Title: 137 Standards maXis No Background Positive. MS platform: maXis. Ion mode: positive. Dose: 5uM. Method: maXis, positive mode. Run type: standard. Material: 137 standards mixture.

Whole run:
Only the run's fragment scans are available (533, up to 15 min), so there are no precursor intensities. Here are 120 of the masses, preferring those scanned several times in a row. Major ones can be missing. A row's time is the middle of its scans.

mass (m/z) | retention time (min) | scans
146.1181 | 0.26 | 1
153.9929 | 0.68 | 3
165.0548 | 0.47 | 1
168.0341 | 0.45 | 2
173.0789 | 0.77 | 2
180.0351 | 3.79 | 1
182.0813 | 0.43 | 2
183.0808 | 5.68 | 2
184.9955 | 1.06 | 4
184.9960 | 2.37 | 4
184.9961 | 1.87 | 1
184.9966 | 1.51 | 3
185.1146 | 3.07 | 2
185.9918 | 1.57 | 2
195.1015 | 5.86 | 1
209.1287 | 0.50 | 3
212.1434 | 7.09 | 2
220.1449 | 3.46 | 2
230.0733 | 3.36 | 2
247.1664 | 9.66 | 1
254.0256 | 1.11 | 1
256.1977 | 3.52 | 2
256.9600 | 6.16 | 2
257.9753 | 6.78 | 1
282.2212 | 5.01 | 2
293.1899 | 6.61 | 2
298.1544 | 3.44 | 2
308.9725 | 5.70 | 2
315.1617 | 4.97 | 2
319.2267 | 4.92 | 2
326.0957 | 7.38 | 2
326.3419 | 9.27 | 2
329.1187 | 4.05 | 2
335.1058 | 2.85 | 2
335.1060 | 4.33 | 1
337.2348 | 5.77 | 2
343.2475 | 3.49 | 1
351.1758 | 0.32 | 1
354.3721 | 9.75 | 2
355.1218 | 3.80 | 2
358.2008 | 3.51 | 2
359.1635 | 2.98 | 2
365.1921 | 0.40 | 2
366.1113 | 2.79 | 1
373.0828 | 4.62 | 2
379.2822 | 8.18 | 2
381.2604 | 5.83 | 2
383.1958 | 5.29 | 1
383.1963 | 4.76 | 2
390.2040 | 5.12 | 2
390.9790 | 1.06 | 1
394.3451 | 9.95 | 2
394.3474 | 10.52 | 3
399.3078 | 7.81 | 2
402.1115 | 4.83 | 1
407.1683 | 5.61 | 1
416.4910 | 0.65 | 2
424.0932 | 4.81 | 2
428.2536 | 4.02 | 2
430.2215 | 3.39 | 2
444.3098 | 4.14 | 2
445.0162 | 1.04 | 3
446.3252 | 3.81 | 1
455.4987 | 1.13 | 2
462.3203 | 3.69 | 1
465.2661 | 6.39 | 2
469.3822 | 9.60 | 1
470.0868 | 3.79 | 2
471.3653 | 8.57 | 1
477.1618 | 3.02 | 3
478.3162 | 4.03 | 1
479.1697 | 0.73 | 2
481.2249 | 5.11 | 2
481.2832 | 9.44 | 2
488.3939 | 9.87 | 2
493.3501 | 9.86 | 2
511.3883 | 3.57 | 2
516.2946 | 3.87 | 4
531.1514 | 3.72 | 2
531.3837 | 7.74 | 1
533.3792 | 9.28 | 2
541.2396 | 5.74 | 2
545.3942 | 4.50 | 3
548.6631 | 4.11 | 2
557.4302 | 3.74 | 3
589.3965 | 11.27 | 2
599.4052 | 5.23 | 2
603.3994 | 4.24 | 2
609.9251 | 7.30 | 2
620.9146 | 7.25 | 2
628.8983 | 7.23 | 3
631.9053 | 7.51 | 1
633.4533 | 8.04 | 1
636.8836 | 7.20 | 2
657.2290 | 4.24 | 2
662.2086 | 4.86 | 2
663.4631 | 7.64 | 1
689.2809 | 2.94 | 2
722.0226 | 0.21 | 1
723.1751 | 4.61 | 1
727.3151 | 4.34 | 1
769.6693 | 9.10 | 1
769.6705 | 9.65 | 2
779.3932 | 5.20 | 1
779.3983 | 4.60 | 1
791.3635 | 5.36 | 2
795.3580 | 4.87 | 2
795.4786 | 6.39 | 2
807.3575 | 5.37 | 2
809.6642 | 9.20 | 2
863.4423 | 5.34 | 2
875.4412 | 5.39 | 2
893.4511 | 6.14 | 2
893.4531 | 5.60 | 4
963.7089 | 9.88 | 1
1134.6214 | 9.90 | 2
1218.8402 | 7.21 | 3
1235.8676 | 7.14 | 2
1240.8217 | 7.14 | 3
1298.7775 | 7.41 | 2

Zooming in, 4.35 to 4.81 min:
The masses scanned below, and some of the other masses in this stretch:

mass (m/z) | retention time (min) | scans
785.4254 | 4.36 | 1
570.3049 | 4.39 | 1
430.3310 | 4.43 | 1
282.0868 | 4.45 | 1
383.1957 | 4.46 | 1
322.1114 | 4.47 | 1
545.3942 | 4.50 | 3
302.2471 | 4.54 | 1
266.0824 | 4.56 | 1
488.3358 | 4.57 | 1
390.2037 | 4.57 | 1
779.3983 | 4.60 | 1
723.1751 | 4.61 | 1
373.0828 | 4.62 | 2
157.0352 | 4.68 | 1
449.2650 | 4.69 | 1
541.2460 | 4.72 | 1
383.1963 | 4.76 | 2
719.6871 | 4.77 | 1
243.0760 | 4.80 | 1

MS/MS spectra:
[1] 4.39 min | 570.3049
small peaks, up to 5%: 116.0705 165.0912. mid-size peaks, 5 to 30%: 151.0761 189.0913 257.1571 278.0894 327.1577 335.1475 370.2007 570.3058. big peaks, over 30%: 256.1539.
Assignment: Ion formula C32H44NO8+; adduct and structure open. Class: Isoquinolines and derivatives.
Peak formulas, by exact mass:
570.3058 = C32H44NO8+ precursor
370.2007 = C22H28NO4+
335.1475 = C18H23O6+
327.1577 = C20H23O4+
256.1539 = C13H22NO4+
189.0913 = C12H13O2+
165.0912 = C10H13O2+
151.0761 = C9H11O2+
116.0705 = C5H10NO2+

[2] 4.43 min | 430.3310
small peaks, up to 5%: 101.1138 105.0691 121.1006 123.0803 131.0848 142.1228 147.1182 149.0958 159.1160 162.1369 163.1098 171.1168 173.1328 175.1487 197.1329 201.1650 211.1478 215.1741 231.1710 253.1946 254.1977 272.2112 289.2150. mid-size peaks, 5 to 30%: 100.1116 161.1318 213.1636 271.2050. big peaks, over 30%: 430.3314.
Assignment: Likely formula C27H43NO3 ([M+H]+, ion C27H44NO3+). Class: Steroids and steroid derivatives.
Peak formulas, by exact mass:
430.3314 = C27H44NO3+ precursor
289.2150 = C19H29O2+ loss of C8H15NO
271.2050 = C19H27O+ loss of C8H17NO2
253.1946 = C19H25+ loss of C8H19NO3
213.1636 = C16H21+
211.1478 = C16H19+
201.1650 = C15H21+
197.1329 = C15H17+
173.1328 = C13H17+
171.1168 = C13H15+
161.1318 = C12H17+
159.1160 = C12H15+
142.1228 = C8H16NO+
123.0803 = C8H11O+
100.1116 = C6H14N+

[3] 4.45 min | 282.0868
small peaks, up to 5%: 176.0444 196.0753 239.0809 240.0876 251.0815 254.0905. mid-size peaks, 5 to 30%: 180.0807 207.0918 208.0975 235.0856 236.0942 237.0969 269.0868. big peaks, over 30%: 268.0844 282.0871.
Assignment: Formula C15H11N3O3, ion [M+H]+. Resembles Nitrazepam (O=C1CN=C(c2ccccc2)c2cc([N+](=O)[O-])ccc2N1) but not peak for peak; possibly an isomer. (Organoheterocyclic compounds > Benzodiazepines).
Peak formulas, by exact mass:
282.0871 = C15H12N3O3+ precursor
254.0905 = C14H12N3O2+ loss of CO
239.0809 = C14H11N2O2+ loss of HNCO
207.0918 = C14H11N2+ loss of CHNO3
196.0753 = C13H10NO+ loss of C2H2N2O2
180.0807 = C13H10N+ loss of C2H2N2O3
176.0444 = C8H6N3O2+ loss of C7H6O

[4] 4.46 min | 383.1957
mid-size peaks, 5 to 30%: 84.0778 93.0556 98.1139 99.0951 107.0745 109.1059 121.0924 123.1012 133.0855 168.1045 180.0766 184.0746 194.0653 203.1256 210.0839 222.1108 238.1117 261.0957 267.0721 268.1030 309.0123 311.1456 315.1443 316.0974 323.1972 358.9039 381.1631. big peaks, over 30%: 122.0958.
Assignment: Best ion formula, uncertain: C22H27N2O4+. Some main peaks are unassigned, so the spectrum may be mixed.

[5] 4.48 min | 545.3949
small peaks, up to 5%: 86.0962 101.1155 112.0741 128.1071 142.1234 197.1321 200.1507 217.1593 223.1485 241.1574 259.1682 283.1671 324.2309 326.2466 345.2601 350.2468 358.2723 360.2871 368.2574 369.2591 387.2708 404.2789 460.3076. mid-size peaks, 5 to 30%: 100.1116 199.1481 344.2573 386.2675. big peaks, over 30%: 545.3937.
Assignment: Fragments with one fitting formula: 100.1116 C6H14N+, 86.0962 C5H12N+. Candidate ion formulas, none certain: C32H53N2O5+, score 0.38.

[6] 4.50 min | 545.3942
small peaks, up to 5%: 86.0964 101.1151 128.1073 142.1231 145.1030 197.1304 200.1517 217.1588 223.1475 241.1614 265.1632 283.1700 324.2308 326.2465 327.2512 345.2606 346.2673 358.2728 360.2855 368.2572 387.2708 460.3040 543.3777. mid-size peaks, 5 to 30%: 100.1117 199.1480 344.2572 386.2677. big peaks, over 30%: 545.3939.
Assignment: Fragments with one fitting formula: 100.1117 C6H14N+, 86.0964 C5H12N+. Candidate ion formulas, none certain: C32H53N2O5+, score 0.37.

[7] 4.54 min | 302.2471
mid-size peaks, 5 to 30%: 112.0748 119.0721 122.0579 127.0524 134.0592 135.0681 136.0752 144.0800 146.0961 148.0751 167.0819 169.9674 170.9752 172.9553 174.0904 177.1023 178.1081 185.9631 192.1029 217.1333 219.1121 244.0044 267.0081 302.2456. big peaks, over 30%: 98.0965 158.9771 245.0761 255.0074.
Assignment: Best ion formula, uncertain: C20H32NO+. Some main peaks are unassigned, so the spectrum may be mixed.

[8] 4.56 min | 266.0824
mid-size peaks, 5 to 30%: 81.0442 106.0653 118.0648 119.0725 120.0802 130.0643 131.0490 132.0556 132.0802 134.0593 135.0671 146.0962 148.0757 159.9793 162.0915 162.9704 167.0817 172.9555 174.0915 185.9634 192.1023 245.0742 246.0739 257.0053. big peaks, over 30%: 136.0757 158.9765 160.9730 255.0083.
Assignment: Fragments with one fitting formula: 146.0962 C10H12N+, 106.0653 C7H8N+.

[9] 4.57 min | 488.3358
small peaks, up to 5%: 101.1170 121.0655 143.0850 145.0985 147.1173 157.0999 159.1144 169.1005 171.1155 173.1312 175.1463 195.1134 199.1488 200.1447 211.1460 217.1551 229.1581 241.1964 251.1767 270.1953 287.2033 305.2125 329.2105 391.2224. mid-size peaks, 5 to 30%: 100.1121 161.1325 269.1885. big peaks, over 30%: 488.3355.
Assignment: Best ion formula, uncertain: C29H46NO5+. This scan alone may not settle the call.
Peak formulas, by exact mass:
488.3355 = C29H46NO5+ precursor
329.2105 = C21H29O3+ loss of C8H17NO2
305.2125 = C19H29O3+ loss of C10H17NO2
269.1885 = C19H25O+
241.1964 = C18H25+
229.1581 = C16H21O+
200.1447 = C14H18N+
199.1488 = C15H19+
173.1312 = C13H17+
171.1155 = C13H15+
169.1005 = C13H13+
161.1325 = C12H17+
157.0999 = C12H13+
147.1173 = C11H15+
143.0850 = C11H11+
121.0655 = C8H9O+
100.1121 = C6H14N+

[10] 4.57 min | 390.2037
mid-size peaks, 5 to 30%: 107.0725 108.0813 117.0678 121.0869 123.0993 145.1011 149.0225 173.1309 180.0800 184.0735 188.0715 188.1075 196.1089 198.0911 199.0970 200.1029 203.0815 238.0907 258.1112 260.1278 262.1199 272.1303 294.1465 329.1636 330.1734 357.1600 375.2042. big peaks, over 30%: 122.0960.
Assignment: Fragments with one fitting formula: 145.1011 C11H13+, 108.0813 C7H10N+.

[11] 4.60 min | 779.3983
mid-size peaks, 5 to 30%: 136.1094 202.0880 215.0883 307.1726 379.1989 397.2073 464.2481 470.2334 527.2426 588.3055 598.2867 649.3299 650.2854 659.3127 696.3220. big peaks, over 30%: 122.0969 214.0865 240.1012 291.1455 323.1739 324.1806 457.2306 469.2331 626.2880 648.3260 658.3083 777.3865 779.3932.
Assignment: [M+H]+ of C45H54N4O8. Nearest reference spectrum Vinorelbine, CCC1=CC2CN(C1)Cc1c([nH]c3ccccc13)C(C(=O)OC)(c1cc3c(cc1OC)N(C)C1C(O)(C(=O)OC)C(OC(C)=O)C4(CC)C=CCN5CCC31C54)C2; the fit is partial, so an isomer is as likely. Belongs to Vinca alkaloids.
Peak formulas, by exact mass:
658.3083 = C37H44N3O8+ loss of C8H11N
649.3299 = C40H45N2O6+ loss of C5H10N2O2
626.2880 = C36H40N3O7+ loss of C9H15NO
470.2334 = C30H32NO4+
324.1806 = C17H26NO5+
240.1012 = C15H14NO2+
214.0865 = C13H12NO2+
122.0969 = C8H12N+

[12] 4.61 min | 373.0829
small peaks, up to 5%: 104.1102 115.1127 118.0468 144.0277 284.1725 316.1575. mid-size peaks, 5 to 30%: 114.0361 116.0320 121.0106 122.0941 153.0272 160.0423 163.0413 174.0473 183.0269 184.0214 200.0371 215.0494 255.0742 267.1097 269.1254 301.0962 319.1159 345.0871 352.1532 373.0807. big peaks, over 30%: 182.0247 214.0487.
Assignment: Likely penicillin v, CC1(C)SC2C(NC(=O)COc3ccccc3)C(=O)N2C1C(=O)O or a close isomer (C16H18N2O5S, [M+Na]+).
Peak formulas, by exact mass:
373.0807 = C16H18N2NaO5S+ precursor
345.0871 = C15H18N2NaO4S+ loss of CO
301.0962 = C14H18N2NaO2S+ loss of C2O3
269.1254 = C14H18N2NaO2+ loss of C2O3S
267.1097 = C14H16N2NaO2+ loss of C2H2O3S
200.0371 = C8H10NO3S+ loss of C8H8NNaO2
163.0413 = C6H11O3S+
160.0423 = C6H10NO2S+
153.0272 = C4H6N2NaO3+
122.0941 = C6H13NNa+
121.0106 = C7H5S+
116.0320 = C2H7NNaO3+

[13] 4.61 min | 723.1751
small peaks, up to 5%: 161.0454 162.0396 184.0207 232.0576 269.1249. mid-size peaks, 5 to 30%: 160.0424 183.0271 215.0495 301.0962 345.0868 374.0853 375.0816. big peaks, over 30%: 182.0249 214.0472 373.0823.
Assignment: Appears at about the same time as scan 12, and together they fit one molecule, C16H18N2O5S, as [M+Na]+ there and [2M+Na]+ here. Likely penicillin v, CC1(C)SC2C(NC(=O)COc3ccccc3)C(=O)N2C1C(=O)O or a close isomer (C16H18N2O5S, [2M+Na]+). This ion alone may not settle the call.
Peak formulas, by exact mass:
160.0424 = C6H10NO2S+

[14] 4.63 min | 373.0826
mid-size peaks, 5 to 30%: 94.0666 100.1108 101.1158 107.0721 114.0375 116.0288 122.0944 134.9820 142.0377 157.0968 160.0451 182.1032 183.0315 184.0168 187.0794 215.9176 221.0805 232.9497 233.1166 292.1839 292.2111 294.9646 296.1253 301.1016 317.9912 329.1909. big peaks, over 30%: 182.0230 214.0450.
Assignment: [M+Na]+ of C16H18N2O5S; a weak lead is penicillin v, CC1(C)SC2C(NC(=O)COc3ccccc3)C(=O)N2C1C(=O)O or something close to it.
Peak formulas, by exact mass:
221.0805 = C12H13O4+ loss of C4H5N2NaOS
187.0794 = C9H15O2S+ loss of C7H3N2NaO3
183.0315 = C5H11O5S+ loss of C11H7N2Na
157.0968 = C7H13N2O2+
122.0944 = C6H13NNa+
114.0375 = C5H8NS+
100.1108 = C6H14N+

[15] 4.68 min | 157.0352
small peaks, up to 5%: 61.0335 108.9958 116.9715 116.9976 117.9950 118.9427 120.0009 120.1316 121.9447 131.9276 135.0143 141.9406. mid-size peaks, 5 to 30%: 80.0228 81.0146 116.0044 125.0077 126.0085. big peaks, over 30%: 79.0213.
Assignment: Ion formula C4H13O2S2+; adduct and structure open. This scan alone may not settle the call.
Peak formulas, by exact mass:
125.0077 = C3H9OS2+ loss of CH4O
79.0213 = C2H7OS+ loss of C2H6OS

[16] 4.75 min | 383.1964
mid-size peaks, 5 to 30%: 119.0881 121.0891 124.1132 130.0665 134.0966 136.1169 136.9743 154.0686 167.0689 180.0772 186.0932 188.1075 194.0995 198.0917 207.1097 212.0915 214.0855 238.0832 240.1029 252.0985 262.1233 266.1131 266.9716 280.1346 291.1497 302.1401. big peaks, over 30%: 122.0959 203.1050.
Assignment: Likely formula C22H26N2O4 ([M+H]+, ion C22H27N2O4+).
Peak formulas, by exact mass:
302.1401 = C17H20NO4+ loss of C5H7N
291.1497 = C19H19N2O+ loss of C3H8O3
280.1346 = C18H18NO2+ loss of C4H9NO2
262.1233 = C18H16NO+ loss of C4H11NO3
240.1029 = C15H14NO2+ loss of C7H13NO2
214.0855 = C13H12NO2+ loss of C9H15NO2
212.0915 = C10H14NO4+ loss of C12H13N
203.1050 = C13H15O2+ loss of C9H12N2O2
198.0917 = C13H12NO+ loss of C9H15NO3
188.1075 = C12H14NO+ loss of C10H13NO3
167.0689 = C9H11O3+
134.0966 = C9H12N+
124.1132 = C8H14N+
122.0959 = C8H12N+

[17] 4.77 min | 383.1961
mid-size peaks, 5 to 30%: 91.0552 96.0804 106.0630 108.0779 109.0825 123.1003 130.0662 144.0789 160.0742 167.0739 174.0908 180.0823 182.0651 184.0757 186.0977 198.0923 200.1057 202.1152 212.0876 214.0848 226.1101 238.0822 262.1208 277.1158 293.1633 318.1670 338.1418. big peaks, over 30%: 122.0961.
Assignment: Likely formula C22H26N2O4 ([M+H]+, ion C22H27N2O4+).
Peak formulas, by exact mass:
318.1670 = C18H24NO4+ loss of C4H3N
293.1633 = C19H21N2O+ loss of C3H6O3
277.1158 = C14H17N2O4+ loss of C8H10
262.1208 = C18H16NO+ loss of C4H11NO3
214.0848 = C13H12NO2+ loss of C9H15NO2
200.1057 = C13H14NO+ loss of C9H13NO3
198.0923 = C13H12NO+ loss of C9H15NO3
184.0757 = C12H10NO+ loss of C10H17NO3
174.0908 = C11H12NO+
160.0742 = C10H10NO+
130.0662 = C9H8N+
122.0961 = C8H12N+
96.0804 = C6H10N+
91.0552 = C7H7+

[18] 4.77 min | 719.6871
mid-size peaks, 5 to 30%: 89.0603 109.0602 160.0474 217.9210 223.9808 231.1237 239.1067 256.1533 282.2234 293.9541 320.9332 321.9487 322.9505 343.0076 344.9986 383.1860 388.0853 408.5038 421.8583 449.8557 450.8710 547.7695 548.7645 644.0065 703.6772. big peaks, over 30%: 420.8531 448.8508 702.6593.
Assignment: Losses from the precursor: NH3 to 702.6593. Fragments with one fitting formula: 89.0603 C4H9O2+.

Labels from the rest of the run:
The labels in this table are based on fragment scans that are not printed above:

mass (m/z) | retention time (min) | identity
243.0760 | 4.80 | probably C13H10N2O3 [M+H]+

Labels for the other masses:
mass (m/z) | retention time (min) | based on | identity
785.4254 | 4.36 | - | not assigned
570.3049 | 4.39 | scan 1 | C32H44NO8+
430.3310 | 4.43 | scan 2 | probably C27H43NO3 [M+H]+
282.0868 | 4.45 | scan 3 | tentatively Nitrazepam or an isomer, C15H11N3O3 [M+H]+
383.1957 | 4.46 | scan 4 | tentatively C22H27N2O4+ (the spectrum may be mixed)
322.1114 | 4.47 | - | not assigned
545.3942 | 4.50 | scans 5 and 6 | not assigned
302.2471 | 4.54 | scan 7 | tentatively C20H32NO+ (the spectrum may be mixed)
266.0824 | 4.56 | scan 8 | not assigned
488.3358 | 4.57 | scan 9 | tentatively C29H46NO5+
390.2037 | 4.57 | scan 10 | not assigned
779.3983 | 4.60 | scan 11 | tentatively Vinorelbine or an isomer, C45H54N4O8 [M+H]+
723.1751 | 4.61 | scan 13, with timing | probably [2M+Na]+ of the molecule that gives 373.0828 (likely penicillin v or an isomer)
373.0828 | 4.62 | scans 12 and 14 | likely penicillin v or an isomer, C16H18N2O5S [M+Na]+
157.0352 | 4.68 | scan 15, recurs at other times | probably C4H13O2S2+ (perhaps background, or a peak's tail)
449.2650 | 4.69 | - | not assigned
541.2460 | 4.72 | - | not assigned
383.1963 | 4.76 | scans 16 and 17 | probably C22H26N2O4 [M+H]+
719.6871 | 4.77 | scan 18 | not assigned

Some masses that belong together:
- At 4.62 min, 2 masses probably come from one molecule, likely penicillin v or an isomer (C16H18N2O5S): 373.0828 [M+Na]+ and 723.1751 [2M+Na]+.